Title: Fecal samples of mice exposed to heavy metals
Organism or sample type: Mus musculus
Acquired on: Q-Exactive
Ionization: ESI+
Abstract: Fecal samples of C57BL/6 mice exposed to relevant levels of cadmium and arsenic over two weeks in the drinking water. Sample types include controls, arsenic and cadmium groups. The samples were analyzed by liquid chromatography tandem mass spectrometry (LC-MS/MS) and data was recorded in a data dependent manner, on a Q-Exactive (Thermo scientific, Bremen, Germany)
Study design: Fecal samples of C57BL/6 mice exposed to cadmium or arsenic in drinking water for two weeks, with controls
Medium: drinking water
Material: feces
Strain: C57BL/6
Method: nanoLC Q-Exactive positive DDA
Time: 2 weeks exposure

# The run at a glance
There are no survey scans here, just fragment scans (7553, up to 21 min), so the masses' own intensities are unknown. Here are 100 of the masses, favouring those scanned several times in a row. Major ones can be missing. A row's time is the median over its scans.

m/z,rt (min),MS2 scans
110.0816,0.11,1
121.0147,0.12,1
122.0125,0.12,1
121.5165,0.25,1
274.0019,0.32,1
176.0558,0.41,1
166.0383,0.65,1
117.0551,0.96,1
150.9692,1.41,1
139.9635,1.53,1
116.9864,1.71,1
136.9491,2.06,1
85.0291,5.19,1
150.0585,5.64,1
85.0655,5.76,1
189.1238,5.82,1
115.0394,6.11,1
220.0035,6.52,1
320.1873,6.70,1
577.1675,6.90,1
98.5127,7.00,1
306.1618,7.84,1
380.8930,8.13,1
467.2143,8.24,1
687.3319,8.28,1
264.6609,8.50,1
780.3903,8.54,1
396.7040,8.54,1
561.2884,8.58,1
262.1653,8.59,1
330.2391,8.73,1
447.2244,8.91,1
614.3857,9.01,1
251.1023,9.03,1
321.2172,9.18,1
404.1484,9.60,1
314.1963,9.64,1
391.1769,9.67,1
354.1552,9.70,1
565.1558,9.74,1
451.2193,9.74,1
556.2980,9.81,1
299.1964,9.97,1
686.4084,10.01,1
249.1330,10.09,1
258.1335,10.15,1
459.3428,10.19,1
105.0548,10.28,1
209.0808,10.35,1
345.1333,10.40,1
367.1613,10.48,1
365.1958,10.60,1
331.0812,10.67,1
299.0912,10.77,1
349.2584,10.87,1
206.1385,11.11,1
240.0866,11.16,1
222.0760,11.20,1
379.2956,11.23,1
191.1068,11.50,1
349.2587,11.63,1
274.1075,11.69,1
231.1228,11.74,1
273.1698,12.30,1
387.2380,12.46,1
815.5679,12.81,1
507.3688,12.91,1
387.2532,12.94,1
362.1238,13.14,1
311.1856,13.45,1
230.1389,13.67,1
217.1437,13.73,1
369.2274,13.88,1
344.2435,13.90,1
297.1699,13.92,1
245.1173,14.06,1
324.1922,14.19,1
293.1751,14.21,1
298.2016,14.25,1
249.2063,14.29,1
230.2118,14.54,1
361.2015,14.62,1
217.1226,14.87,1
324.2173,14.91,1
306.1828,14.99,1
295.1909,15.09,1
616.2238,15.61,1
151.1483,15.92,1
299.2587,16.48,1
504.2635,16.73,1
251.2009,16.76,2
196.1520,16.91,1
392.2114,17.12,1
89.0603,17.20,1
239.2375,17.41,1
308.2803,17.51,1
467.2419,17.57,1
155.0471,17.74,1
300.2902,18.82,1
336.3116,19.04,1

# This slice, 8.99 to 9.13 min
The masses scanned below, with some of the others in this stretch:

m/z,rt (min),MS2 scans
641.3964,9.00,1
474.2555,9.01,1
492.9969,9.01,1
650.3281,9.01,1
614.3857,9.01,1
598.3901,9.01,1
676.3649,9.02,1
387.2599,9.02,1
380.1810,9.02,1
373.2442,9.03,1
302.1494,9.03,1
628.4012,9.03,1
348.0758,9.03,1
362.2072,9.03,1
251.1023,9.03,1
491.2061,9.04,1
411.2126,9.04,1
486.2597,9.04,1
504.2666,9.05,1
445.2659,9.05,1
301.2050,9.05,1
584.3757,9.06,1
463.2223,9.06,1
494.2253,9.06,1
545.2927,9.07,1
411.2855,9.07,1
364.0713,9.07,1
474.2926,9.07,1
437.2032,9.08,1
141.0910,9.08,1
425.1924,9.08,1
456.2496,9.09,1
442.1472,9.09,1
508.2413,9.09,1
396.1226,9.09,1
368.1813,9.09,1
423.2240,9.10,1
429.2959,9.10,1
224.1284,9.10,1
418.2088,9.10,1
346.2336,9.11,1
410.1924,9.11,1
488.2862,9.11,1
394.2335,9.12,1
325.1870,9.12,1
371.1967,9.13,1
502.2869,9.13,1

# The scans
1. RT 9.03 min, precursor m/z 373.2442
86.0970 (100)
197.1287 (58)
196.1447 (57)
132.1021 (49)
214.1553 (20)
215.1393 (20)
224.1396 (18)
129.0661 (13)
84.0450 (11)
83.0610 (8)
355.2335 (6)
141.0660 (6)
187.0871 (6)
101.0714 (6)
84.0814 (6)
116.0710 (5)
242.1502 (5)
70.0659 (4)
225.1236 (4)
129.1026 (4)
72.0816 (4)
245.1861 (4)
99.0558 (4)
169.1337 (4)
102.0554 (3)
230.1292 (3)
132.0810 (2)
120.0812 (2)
Likely formula C17H32N4O5 ([M+H]+, ion C17H33N4O5+). Confidence 0.97.
Ranked candidates for C17H32N4O5 [M+H]+:
  Gln-Ile-Leu, CCC(C)C(NC(=O)C(N)CCC(N)=O)C(=O)NC(CC(C)C)C(=O)O, p=8%
  Gln-Leu-Ile, CCC(C)C(NC(=O)C(CC(C)C)NC(=O)C(N)CCC(N)=O)C(=O)O, p=5%
  Gln-Leu-Leu, CC(C)CC(NC(=O)C(CC(C)C)NC(=O)C(N)CCC(N)=O)C(=O)O, p=5%
  not listed, p=82%
Fragment ions:
  m/z 70.0659 C4H8N+
  m/z 83.0610 C4H7N2+
  m/z 84.0450 C4H6NO+
  m/z 84.0814 C5H10N+
  m/z 86.0970 C5H12N+
  m/z 101.0714 C4H9N2O+
  m/z 116.0710 C5H10NO2+
  m/z 129.0661 C5H9N2O2+
  m/z 129.1026 C6H13N2O+
  m/z 132.1021 C6H14NO2+
  m/z 141.0660 C6H9N2O2+
  m/z 187.0871 C11H11N2O+
  m/z 196.1447 C10H18N3O+ loss of C7H15NO4
  m/z 197.1287 C10H17N2O2+ loss of C7H16N2O3
  m/z 214.1553 C10H20N3O2+ loss of C7H13NO3
  m/z 215.1393 C10H19N2O3+ loss of C7H14N2O2
  m/z 224.1396 C11H18N3O2+ loss of C6H15NO3
  m/z 225.1236 C11H17N2O3+ loss of C6H16N2O2
  m/z 242.1502 C11H20N3O3+ loss of C6H13NO2

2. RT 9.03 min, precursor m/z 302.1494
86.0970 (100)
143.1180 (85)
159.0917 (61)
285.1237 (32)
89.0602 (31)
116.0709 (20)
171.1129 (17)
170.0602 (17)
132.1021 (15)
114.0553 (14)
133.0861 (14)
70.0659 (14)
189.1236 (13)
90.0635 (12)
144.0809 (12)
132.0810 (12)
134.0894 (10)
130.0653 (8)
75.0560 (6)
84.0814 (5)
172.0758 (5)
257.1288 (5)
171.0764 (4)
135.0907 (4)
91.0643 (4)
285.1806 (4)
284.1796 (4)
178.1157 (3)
[M+H]+ of C16H19N3O3; probably trp-pro, NC(Cc1c[nH]c2ccccc12)C(=O)N1CCCC1C(=O)O or a near isomer. Confidence 0.78. Class: Carboxylic acids and derivatives.
Fragment ions:
  m/z 70.0659 C4H8N+
  m/z 75.0560 C2H7N2O+
  m/z 84.0814 C5H10N+
  m/z 86.0970 C5H12N+
  m/z 114.0553 C5H8NO2+ loss of C11H12N2O
  m/z 116.0709 C5H10NO2+ loss of C11H10N2O
  m/z 130.0653 C9H8N+ loss of C7H12N2O3
  m/z 132.0810 C9H10N+ loss of C7H10N2O3
  m/z 132.1021 C6H14NO2+ loss of C10H6N2O
  m/z 143.1180 C7H15N2O+ loss of C9H5NO2
  m/z 144.0809 C10H10N+ loss of C6H10N2O3
  m/z 159.0917 C10H11N2+ loss of C6H9NO3
  m/z 170.0602 C11H8NO+ loss of C5H12N2O2
  m/z 171.0764 C7H11N2O3+ loss of C9H9N
  m/z 171.1129 C8H15N2O2+ loss of C8H5NO
  m/z 172.0758 C11H10NO+ loss of C5H10N2O2
  m/z 257.1288 C15H17N2O2+ loss of CH3NO
  m/z 285.1237 C16H17N2O3+ loss of NH3

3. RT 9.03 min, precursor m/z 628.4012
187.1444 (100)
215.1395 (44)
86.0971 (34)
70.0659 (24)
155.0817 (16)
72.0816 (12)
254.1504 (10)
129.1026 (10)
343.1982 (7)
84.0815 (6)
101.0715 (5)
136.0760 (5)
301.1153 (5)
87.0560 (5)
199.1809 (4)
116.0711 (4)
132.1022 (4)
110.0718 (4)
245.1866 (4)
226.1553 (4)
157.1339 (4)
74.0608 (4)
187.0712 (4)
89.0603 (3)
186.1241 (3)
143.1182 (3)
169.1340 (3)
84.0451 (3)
Low-mass fragments fit 86.0971 C5H12N+, 84.0815 C5H10N+, 72.0816 C4H10N+, 70.0659 C4H8N+. Often a marker: 86.0971 (leucine or isoleucine immonium), 70.0659 (proline immonium); isomers are possible.

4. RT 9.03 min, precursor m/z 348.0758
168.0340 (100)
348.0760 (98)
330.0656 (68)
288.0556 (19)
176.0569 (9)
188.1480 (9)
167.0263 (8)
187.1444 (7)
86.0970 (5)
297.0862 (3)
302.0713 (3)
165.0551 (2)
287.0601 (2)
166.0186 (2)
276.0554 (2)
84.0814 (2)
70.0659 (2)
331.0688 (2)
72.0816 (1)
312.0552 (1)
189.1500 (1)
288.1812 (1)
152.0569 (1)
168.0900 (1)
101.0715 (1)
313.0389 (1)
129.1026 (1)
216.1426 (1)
Ranked ion formulas (unconfirmed): C13H18NO8S+, score 0.46. Neutral losses: H2O to 330.0656, C2H4O2 to 288.0556. Low-mass fragments fit 86.0970 C5H12N+.

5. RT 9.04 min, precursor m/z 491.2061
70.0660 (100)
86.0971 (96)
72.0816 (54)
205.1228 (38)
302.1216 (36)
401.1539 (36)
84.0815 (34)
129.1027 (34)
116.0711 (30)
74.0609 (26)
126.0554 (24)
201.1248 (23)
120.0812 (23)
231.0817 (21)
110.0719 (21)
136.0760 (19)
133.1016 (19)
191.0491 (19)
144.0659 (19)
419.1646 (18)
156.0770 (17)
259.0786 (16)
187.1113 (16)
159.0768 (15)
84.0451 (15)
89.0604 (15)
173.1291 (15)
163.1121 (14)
Low-mass fragments fit 159.0768 C6H11N2O3+, 156.0770 C6H10N3O2+, 144.0659 C6H10NO3+, 133.1016 C10H13+, 120.0812 C8H10N+, 116.0711 C5H10NO2+, 89.0604 C4H9O2+, 86.0971 C5H12N+, 84.0815 C5H10N+, 84.0451 C4H6NO+, 74.0609 C3H8NO+, 72.0816 C4H10N+, 70.0660 C4H8N+. Often a marker: 120.0812 (phenylalanine immonium), 86.0971 (leucine or isoleucine immonium), 84.0815 (lysine or pipecolate immonium); isomers are possible.

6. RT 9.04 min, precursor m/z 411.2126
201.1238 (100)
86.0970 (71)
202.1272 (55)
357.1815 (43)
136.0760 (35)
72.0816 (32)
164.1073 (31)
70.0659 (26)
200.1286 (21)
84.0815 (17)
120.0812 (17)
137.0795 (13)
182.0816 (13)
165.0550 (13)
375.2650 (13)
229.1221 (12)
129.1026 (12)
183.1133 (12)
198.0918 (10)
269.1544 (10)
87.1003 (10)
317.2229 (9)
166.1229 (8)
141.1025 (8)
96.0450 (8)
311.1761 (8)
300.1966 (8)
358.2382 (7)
Neutral losses: 3 H2O to 357.1815. Low-mass fragments fit 120.0812 C8H10N+, 96.0450 C5H6NO+, 86.0970 C5H12N+, 84.0815 C5H10N+, 72.0816 C4H10N+, 70.0659 C4H8N+. Often a marker: 120.0812 (phenylalanine immonium), 86.0970 (leucine or isoleucine immonium), 84.0815 (lysine or pipecolate immonium); isomers are possible.

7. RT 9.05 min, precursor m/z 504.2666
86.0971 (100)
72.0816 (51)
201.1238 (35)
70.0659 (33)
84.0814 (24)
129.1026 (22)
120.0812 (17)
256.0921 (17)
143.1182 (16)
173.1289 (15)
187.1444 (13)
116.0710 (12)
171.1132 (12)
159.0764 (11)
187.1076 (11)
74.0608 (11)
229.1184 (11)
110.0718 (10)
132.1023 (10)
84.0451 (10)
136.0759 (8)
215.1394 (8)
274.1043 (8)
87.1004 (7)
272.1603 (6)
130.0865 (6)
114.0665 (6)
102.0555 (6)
Likely formula C21H37N5O9 ([M+H]+, ion C21H38N5O9+). A better scan would help confirm this. Confidence 0.89.
Fragment ions:
  m/z 70.0659 C4H8N+
  m/z 72.0816 C4H10N+
  m/z 74.0608 C3H8NO+
  m/z 84.0451 C4H6NO+
  m/z 84.0814 C5H10N+
  m/z 86.0971 C5H12N+
  m/z 102.0555 C4H8NO2+
  m/z 110.0718 C5H8N3+
  m/z 114.0665 C4H8N3O+
  m/z 116.0710 C5H10NO2+
  m/z 120.0812 C8H10N+
  m/z 129.1026 C6H13N2O+
  m/z 130.0865 C6H12NO2+
  m/z 132.1023 C6H14NO2+
  m/z 136.0759 C8H10NO+
  m/z 143.1182 C7H15N2O+
  m/z 159.0764 C6H11N2O3+
  m/z 171.1132 C8H15N2O2+
  m/z 173.1289 C8H17N2O2+
  m/z 187.1444 C9H19N2O2+
  m/z 201.1238 C9H17N2O3+
  m/z 215.1394 C10H19N2O3+
  m/z 229.1184 C10H17N2O4+
  m/z 272.1603 C12H22N3O4+
  m/z 274.1043 C10H16N3O6+

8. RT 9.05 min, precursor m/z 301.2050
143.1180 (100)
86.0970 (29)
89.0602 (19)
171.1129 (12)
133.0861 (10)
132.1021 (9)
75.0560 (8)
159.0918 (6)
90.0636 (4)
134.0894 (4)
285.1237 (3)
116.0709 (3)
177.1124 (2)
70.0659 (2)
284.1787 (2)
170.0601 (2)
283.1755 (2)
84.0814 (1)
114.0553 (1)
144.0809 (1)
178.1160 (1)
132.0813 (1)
Low-mass fragments fit 89.0602 C4H9O2+, 86.0970 C5H12N+, 75.0560 C2H7N2O+. Often a marker: 89.0602 (polyethylene glycol unit), 86.0970 (leucine or isoleucine immonium); isomers are possible.

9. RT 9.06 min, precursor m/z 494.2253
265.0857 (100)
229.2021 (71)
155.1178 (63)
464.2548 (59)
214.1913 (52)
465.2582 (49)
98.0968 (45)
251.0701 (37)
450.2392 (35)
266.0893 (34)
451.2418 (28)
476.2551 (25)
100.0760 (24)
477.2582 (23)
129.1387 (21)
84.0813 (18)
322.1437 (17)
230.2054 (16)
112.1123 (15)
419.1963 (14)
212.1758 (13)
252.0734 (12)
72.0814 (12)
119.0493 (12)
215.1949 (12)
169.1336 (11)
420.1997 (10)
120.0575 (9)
Neutral losses: C2H5NO2 to 419.1963. Low-mass fragments fit 129.1387 C7H17N2+, 112.1123 C7H14N+, 98.0968 C6H12N+, 84.0813 C5H10N+, 72.0814 C4H10N+. Often a marker: 84.0813 (lysine or pipecolate immonium); isomers are possible.

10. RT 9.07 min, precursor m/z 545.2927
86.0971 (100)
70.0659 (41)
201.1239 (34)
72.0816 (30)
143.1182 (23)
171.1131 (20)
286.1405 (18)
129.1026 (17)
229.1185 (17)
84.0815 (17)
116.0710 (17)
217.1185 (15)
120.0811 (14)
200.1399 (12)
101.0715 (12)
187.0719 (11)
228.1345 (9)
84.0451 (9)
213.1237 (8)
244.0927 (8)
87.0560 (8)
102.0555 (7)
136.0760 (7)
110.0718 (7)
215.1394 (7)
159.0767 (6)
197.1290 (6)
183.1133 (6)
Likely formula C23H40N6O9 ([M+H]+, ion C23H41N6O9+). A better scan would help confirm this. Confidence 0.77.
Fragment ions:
  m/z 70.0659 C4H8N+
  m/z 72.0816 C4H10N+
  m/z 84.0451 C4H6NO+
  m/z 84.0815 C5H10N+
  m/z 86.0971 C5H12N+
  m/z 87.0560 C3H7N2O+
  m/z 101.0715 C4H9N2O+
  m/z 102.0555 C4H8NO2+
  m/z 110.0718 C5H8N3+
  m/z 116.0710 C5H10NO2+
  m/z 120.0811 C8H10N+
  m/z 129.1026 C6H13N2O+
  m/z 136.0760 C8H10NO+
  m/z 143.1182 C7H15N2O+
  m/z 159.0767 C6H11N2O3+
  m/z 171.1131 C8H15N2O2+
  m/z 183.1133 C9H15N2O2+
  m/z 187.0719 C7H11N2O4+
  m/z 197.1290 C10H17N2O2+
  m/z 200.1399 C9H18N3O2+
  m/z 201.1239 C9H17N2O3+
  m/z 213.1237 C10H17N2O3+
  m/z 215.1394 C10H19N2O3+
  m/z 217.1185 C9H17N2O4+
  m/z 228.1345 C10H18N3O3+
  m/z 229.1185 C10H17N2O4+
  m/z 286.1405 C12H20N3O5+

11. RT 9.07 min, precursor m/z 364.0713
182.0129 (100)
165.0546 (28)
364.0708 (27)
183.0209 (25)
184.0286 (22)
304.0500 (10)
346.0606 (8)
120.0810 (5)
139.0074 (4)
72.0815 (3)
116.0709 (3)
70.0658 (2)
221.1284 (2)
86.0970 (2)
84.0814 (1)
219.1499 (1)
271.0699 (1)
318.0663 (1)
Ranked ion formulas (unconfirmed): C13H20NO7P2+, score 0.36; C13H18NO9S+, score 0.09. Neutral losses: C2H4O2 to 304.0500. Low-mass fragments fit 120.0810 C8H10N+.

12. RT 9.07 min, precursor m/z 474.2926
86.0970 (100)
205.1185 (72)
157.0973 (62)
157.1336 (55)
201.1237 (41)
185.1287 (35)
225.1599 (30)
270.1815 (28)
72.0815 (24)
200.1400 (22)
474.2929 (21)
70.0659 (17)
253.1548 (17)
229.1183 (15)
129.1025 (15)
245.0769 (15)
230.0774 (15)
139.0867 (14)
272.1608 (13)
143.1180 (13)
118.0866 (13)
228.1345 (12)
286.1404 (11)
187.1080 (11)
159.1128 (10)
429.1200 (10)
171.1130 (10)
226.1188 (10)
Likely formula C21H39N5O7 ([M+H]+, ion C21H40N5O7+). Confidence 0.82.
Fragment ions:
  m/z 70.0659 C4H8N+
  m/z 72.0815 C4H10N+
  m/z 86.0970 C5H12N+
  m/z 118.0866 C5H12NO2+
  m/z 129.1025 C6H13N2O+
  m/z 139.0867 C7H11N2O+
  m/z 143.1180 C7H15N2O+
  m/z 157.0973 C7H13N2O2+
  m/z 157.1336 C8H17N2O+
  m/z 159.1128 C7H15N2O2+
  m/z 171.1130 C8H15N2O2+
  m/z 185.1287 C9H17N2O2+
  m/z 187.1080 C8H15N2O3+
  m/z 200.1400 C9H18N3O2+
  m/z 201.1237 C9H17N2O3+
  m/z 205.1185 C8H17N2O4+
  m/z 225.1599 C12H21N2O2+
  m/z 226.1188 C10H16N3O3+
  m/z 228.1345 C10H18N3O3+
  m/z 230.0774 C8H12N3O5+
  m/z 270.1815 C13H24N3O3+
  m/z 272.1608 C12H22N3O4+
  m/z 286.1404 C12H20N3O5+ loss of C9H20N2O2
  m/z 474.2929 C21H40N5O7+ precursor

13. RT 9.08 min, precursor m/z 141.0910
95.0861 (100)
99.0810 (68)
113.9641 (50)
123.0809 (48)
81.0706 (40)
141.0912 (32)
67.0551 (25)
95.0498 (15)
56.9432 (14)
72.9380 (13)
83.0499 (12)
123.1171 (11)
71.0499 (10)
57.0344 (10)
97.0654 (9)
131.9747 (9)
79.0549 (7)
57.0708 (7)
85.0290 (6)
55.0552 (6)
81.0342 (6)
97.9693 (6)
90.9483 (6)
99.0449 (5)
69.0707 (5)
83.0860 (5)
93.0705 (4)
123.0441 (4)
Likely formula C8H12O2 ([M+H]+, ion C8H13O2+). Confidence 0.81.
Fragment ions:
  m/z 55.0552 C4H7+ loss of C4H6O2
  m/z 57.0344 C3H5O+ loss of C5H8O
  m/z 57.0708 C4H9+ loss of C4H4O2
  m/z 67.0551 C5H7+ loss of C3H6O2
  m/z 69.0707 C5H9+ loss of C3H4O2
  m/z 71.0499 C4H7O+ loss of C4H6O
  m/z 79.0549 C6H7+ loss of C2H6O2
  m/z 81.0342 C5H5O+ loss of C3H8O
  m/z 81.0706 C6H9+ loss of C2H4O2
  m/z 83.0499 C5H7O+ loss of C3H6O
  m/z 83.0860 C6H11+ loss of C2H2O2
  m/z 85.0290 C4H5O2+ loss of C4H8
  m/z 93.0705 C7H9+ loss of CH4O2
  m/z 95.0498 C6H7O+ loss of C2H6O
  m/z 95.0861 C7H11+ loss of CH2O2
  m/z 97.0654 C6H9O+ loss of C2H4O
  m/z 99.0449 C5H7O2+ loss of C3H6
  m/z 99.0810 C6H11O+ loss of C2H2O
  m/z 123.0809 C8H11O+ loss of H2O
  m/z 141.0912 C8H13O2+ precursor

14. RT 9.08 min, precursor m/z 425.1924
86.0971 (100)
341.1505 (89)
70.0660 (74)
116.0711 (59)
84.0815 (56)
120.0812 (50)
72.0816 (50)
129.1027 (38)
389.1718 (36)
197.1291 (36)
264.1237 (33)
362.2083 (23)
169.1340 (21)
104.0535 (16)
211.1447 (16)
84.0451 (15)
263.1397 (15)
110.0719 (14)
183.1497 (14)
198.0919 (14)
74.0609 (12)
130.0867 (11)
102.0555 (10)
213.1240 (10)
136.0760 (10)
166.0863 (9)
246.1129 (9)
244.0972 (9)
Likely formula C20H28N2O8 ([M+H]+, ion C20H29N2O8+). Confidence 0.84. Class: Carboxylic acids and derivatives.
Ranked candidates for C20H28N2O8 [M+H]+:
  O=C(CNC(Cc1ccccc1)C(=O)N1CCCC1C(=O)O)C(O)C(O)C(O)CO (in silico), p=12%
  O=C(O)C1CCCN1C(=O)C(Cc1ccccc1)NCC1(O)OC(CO)C(O)C1O (in silico), p=4%
  not listed, p=84%
Fragment ions:
  m/z 70.0660 C4H8N+
  m/z 72.0816 C4H10N+
  m/z 74.0609 C3H8NO+
  m/z 84.0451 C4H6NO+
  m/z 84.0815 C5H10N+
  m/z 86.0971 C5H12N+
  m/z 102.0555 C4H8NO2+
  m/z 116.0711 C5H10NO2+
  m/z 120.0812 C8H10N+
  m/z 129.1027 C6H13N2O+
  m/z 130.0867 C6H12NO2+
  m/z 136.0760 C8H10NO+
  m/z 166.0863 C9H12NO2+
  m/z 169.1340 C9H17N2O+
  m/z 183.1497 C10H19N2O+
  m/z 197.1291 C10H17N2O2+
  m/z 198.0919 C13H12NO+
  m/z 211.1447 C11H19N2O2+
  m/z 213.1240 C10H17N2O3+
  m/z 244.0972 C14H14NO3+ loss of C6H15NO5
  m/z 246.1129 C14H16NO3+ loss of C6H13NO5
  m/z 263.1397 C14H19N2O3+ loss of C6H10O5
  m/z 264.1237 C14H18NO4+ loss of C6H11NO4
  m/z 341.1505 C19H21N2O4+
  m/z 389.1718 C20H25N2O6+ loss of 2 H2O

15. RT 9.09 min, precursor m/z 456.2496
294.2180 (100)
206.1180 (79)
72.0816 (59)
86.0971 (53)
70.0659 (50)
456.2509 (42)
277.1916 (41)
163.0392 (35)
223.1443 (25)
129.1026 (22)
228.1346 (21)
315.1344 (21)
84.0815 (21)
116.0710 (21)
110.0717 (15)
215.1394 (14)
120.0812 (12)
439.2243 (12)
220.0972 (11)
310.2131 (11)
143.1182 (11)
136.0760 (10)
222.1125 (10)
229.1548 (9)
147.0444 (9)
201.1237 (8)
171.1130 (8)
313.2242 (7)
Likely formula C25H33N3O5 ([M+H]+, ion C25H34N3O5+). Confidence 0.81.
Ranked candidates for C25H33N3O5 [M+H]+:
  O=C(C=Cc1ccc(O)c(O)c1)NCCCNCCCCNC(=O)CCc1ccc(O)cc1 (in silico), p=6%
  NCCCCN(CCCNC(=O)CCc1ccc(O)cc1)C(=O)C=Cc1ccc(O)c(O)c1 (in silico), p=4%
  not listed, p=90%
Fragment ions:
  m/z 70.0659 C4H8N+
  m/z 72.0816 C4H10N+
  m/z 84.0815 C5H10N+
  m/z 86.0971 C5H12N+
  m/z 110.0717 C5H8N3+
  m/z 116.0710 C5H10NO2+
  m/z 120.0812 C8H10N+
  m/z 129.1026 C6H13N2O+
  m/z 136.0760 C8H10NO+
  m/z 143.1182 C7H15N2O+
  m/z 147.0444 C9H7O2+
  m/z 163.0392 C9H7O3+
  m/z 171.1130 C8H15N2O2+
  m/z 201.1237 C9H17N2O3+
  m/z 206.1180 C12H16NO2+
  m/z 215.1394 C10H19N2O3+
  m/z 220.0972 C12H14NO3+
  m/z 222.1125 C12H16NO3+
  m/z 223.1443 C12H19N2O2+
  m/z 228.1346 C10H18N3O3+
  m/z 229.1548 C11H21N2O3+
  m/z 277.1916 C16H25N2O2+ loss of C9H9NO3
  m/z 294.2180 C16H28N3O2+ loss of C9H6O3
  m/z 310.2131 C16H28N3O3+ loss of C9H6O2
  m/z 315.1344 C17H19N2O4+ loss of C8H15NO
  m/z 439.2243 C25H31N2O5+ loss of NH3
  m/z 456.2509 C25H34N3O5+ precursor

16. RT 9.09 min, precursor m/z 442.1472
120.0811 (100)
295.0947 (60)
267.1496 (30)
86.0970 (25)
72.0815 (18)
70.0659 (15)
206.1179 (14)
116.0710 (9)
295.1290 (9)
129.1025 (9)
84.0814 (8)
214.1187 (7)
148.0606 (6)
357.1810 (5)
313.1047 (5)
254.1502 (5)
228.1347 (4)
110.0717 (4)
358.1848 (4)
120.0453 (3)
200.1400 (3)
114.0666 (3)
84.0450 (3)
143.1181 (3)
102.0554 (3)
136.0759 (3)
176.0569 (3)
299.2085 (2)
[M+H]+ of C19H19N7O6; probably folic acid, Nc1nc(=O)c2nc(CNc3ccc(C(=O)NC(CCC(=O)O)C(=O)O)cc3)cnc2[nH]1 or a near isomer. Confidence 0.76.
Ranked candidates for C19H19N7O6 [M+H]+:
  folic acid, Nc1nc(=O)c2nc(CNc3ccc(C(=O)NC(CCC(=O)O)C(=O)O)cc3)cnc2[nH]1, p=26%
  not listed, p=74%
Fragment ions:
  m/z 70.0659 C4H8N+
  m/z 72.0815 C4H10N+
  m/z 84.0814 C5H10N+
  m/z 86.0970 C5H12N+
  m/z 110.0717 C5H8N3+
  m/z 116.0710 C5H10NO2+
  m/z 120.0811 C8H10N+
  m/z 129.1025 C6H13N2O+
  m/z 148.0606 C5H10NO4+
  m/z 206.1179 C12H16NO2+
  m/z 313.1047 C14H13N6O3+ loss of C5H7NO3

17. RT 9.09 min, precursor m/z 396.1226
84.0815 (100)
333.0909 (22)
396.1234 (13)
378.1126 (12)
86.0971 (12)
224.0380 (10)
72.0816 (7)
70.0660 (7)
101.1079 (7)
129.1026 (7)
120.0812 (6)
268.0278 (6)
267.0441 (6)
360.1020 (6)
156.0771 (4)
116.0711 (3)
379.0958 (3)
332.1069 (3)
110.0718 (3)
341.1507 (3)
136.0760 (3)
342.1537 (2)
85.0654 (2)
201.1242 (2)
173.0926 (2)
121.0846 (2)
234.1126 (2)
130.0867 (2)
Ion formula probably C17H22N3O6S+. Confidence 0.51.
Fragment ions:
  m/z 70.0660 C4H8N+
  m/z 72.0816 C4H10N+
  m/z 84.0815 C5H10N+
  m/z 86.0971 C5H12N+
  m/z 101.1079 C5H13N2+
  m/z 120.0812 C8H10N+
  m/z 129.1026 C6H13N2O+
  m/z 224.0380 C10H10NO3S+ loss of C7H12N2O3
  m/z 267.0441 C11H11N2O4S+ loss of C6H11NO2
  m/z 268.0278 C11H10NO5S+ loss of C6H12N2O
  m/z 333.0909 C16H17N2O4S+ loss of CH5NO2
  m/z 360.1020 C17H18N3O4S+ loss of 2 H2O
  m/z 378.1126 C17H20N3O5S+ loss of H2O
  m/z 396.1234 C17H22N3O6S+ precursor

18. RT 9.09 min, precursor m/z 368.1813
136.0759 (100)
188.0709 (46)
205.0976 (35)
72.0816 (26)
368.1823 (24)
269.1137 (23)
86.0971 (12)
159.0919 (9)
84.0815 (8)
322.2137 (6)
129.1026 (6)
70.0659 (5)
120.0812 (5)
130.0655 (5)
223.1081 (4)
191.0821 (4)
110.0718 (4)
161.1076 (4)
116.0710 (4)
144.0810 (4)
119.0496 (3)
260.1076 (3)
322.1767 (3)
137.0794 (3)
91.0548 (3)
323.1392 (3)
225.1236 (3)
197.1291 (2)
Likely formula C17H25N3O6 ([M+H]+, ion C17H26N3O6+). Confidence 0.78.
Fragment ions:
  m/z 70.0659 C4H8N+
  m/z 72.0816 C4H10N+
  m/z 84.0815 C5H10N+
  m/z 86.0971 C5H12N+
  m/z 120.0812 C8H10N+
  m/z 129.1026 C6H13N2O+
  m/z 130.0655 C9H8N+
  m/z 136.0759 C8H10NO+
  m/z 159.0919 C10H11N2+
  m/z 188.0709 C11H10NO2+ loss of C6H16N2O4
  m/z 191.0821 C10H11N2O2+ loss of C7H15NO4
  m/z 205.0976 C11H13N2O2+ loss of C6H13NO4
  m/z 223.1081 C11H15N2O3+ loss of C6H11NO3
  m/z 269.1137 C12H17N2O5+ loss of C5H9NO
  m/z 368.1823 C17H26N3O6+ precursor

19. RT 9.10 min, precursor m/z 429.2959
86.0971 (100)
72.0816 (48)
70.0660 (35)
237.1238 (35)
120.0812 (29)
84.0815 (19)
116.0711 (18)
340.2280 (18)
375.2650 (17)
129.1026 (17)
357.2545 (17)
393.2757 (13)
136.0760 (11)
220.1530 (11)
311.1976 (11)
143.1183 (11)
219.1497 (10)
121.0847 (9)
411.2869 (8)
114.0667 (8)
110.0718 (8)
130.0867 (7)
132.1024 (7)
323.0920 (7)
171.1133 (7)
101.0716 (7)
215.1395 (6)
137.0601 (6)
Likely formula C22H40N2O6 ([M+H]+, ion C22H41N2O6+). Confidence 0.88.
Fragment ions:
  m/z 70.0660 C4H8N+
  m/z 72.0816 C4H10N+
  m/z 84.0815 C5H10N+
  m/z 86.0971 C5H12N+
  m/z 101.0716 C4H9N2O+
  m/z 116.0711 C5H10NO2+
  m/z 120.0812 C8H10N+
  m/z 129.1026 C6H13N2O+
  m/z 130.0867 C6H12NO2+
  m/z 132.1024 C6H14NO2+
  m/z 136.0760 C8H10NO+
  m/z 137.0601 C8H9O2+
  m/z 143.1183 C7H15N2O+
  m/z 171.1133 C8H15N2O2+
  m/z 215.1395 C10H19N2O3+
  m/z 219.1497 C13H19N2O+
  m/z 311.1976 C16H27N2O4+ loss of C6H14O2
  m/z 340.2280 C22H30NO2+
  m/z 357.2545 C22H33N2O2+
  m/z 375.2650 C22H35N2O3+ loss of 3 H2O
  m/z 393.2757 C22H37N2O4+ loss of 2 H2O
  m/z 411.2869 C22H39N2O5+ loss of H2O

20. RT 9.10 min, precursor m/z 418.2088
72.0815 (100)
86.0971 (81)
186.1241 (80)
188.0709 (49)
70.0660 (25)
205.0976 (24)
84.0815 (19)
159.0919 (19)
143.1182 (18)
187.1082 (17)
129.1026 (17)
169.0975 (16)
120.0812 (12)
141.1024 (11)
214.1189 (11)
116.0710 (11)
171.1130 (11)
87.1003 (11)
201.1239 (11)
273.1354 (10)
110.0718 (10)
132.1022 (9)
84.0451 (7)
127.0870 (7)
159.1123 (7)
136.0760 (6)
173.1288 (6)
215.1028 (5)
[M+H]+ of C20H27N5O5; a weak lead is CC(C)C(NC(=O)C(N)CC(N)=O)C(=O)NC(Cc1c[nH]c2ccccc12)C(=O)O or something close to it. Confidence 0.52. Class: Polypeptides.
Ranked candidates for C20H27N5O5 [M+H]+:
  CC(C)C(NC(=O)C(N)CC(N)=O)C(=O)NC(Cc1c[nH]c2ccccc12)C(=O)O, p=48%
  not listed, p=52%
Fragment ions:
  m/z 70.0660 C4H8N+
  m/z 72.0815 C4H10N+
  m/z 84.0451 C4H6NO+
  m/z 84.0815 C5H10N+
  m/z 86.0971 C5H12N+
  m/z 110.0718 C5H8N3+
  m/z 116.0710 C5H10NO2+
  m/z 120.0812 C8H10N+
  m/z 127.0870 C6H11N2O+
  m/z 129.1026 C6H13N2O+
  m/z 132.1022 C6H14NO2+
  m/z 136.0760 C8H10NO+
  m/z 141.1024 C7H13N2O+
  m/z 143.1182 C7H15N2O+
  m/z 159.0919 C10H11N2+
  m/z 169.0975 C8H13N2O2+
  m/z 171.1130 C8H15N2O2+
  m/z 173.1288 C8H17N2O2+
  m/z 186.1241 C8H16N3O2+
  m/z 187.1082 C8H15N2O3+
  m/z 188.0709 C11H10NO2+
  m/z 201.1239 C9H17N2O3+
  m/z 205.0976 C11H13N2O2+
  m/z 214.1189 C9H16N3O3+
  m/z 215.1028 C9H15N2O4+
  m/z 273.1354 C14H17N4O2+ loss of C6H11NO3

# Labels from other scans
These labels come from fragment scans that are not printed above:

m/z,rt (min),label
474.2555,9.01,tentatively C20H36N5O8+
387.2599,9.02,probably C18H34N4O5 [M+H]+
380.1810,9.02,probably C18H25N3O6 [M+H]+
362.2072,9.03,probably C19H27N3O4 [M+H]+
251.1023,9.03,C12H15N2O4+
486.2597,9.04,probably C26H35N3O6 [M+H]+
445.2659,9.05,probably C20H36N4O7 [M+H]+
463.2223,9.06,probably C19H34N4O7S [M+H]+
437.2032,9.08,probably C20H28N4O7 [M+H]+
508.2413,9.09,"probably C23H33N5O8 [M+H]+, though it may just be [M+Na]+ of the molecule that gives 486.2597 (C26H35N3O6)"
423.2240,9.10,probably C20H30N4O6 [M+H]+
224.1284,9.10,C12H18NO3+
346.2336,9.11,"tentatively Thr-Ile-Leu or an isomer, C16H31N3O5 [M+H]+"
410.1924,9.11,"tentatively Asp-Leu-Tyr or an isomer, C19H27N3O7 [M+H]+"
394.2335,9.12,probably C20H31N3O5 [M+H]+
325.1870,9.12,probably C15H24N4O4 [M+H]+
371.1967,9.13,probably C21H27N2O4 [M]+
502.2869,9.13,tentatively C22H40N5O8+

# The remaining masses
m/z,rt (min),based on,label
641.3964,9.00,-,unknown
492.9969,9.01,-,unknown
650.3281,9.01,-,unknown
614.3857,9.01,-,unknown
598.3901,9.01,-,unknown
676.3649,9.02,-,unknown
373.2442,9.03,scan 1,probably C17H32N4O5 [M+H]+
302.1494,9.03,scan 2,"likely trp-pro or an isomer, C16H19N3O3 [M+H]+"
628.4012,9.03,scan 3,unknown
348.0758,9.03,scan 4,unknown
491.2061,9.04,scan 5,unknown
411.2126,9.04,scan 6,unknown
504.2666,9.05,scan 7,probably C21H37N5O9 [M+H]+
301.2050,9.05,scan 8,unknown
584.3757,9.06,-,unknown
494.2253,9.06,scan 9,unknown
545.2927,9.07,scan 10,probably C23H40N6O9 [M+H]+
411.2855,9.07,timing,probably [M+H-H2O]+ of the molecule that gives 429.2959 (C22H40N2O6)
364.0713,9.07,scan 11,unknown
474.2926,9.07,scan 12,probably C21H39N5O7 [M+H]+
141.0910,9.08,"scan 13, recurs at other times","probably C8H12O2 [M+H]+ (perhaps background, or a peak's tail)"
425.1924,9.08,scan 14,probably C20H28N2O8 [M+H]+
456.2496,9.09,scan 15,probably C25H33N3O5 [M+H]+
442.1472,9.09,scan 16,"likely folic acid or an isomer, C19H19N7O6 [M+H]+"
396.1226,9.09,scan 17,tentatively C17H22N3O6S+
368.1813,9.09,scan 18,probably C17H25N3O6 [M+H]+
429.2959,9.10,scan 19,probably C22H40N2O6 [M+H]+
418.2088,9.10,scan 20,"tentatively CC(C)C(NC(=O)C(N)CC(N)=O)C(=O)NC(Cc1c[nH]c2ccccc12)C(=O)O or an isomer, C20H27N5O5 [M+H]+"
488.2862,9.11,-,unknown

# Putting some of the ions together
- At 9.10 min, 2 masses probably come from one molecule, C22H40N2O6: 429.2959 [M+H]+ and 411.2855 [M+H-H2O]+.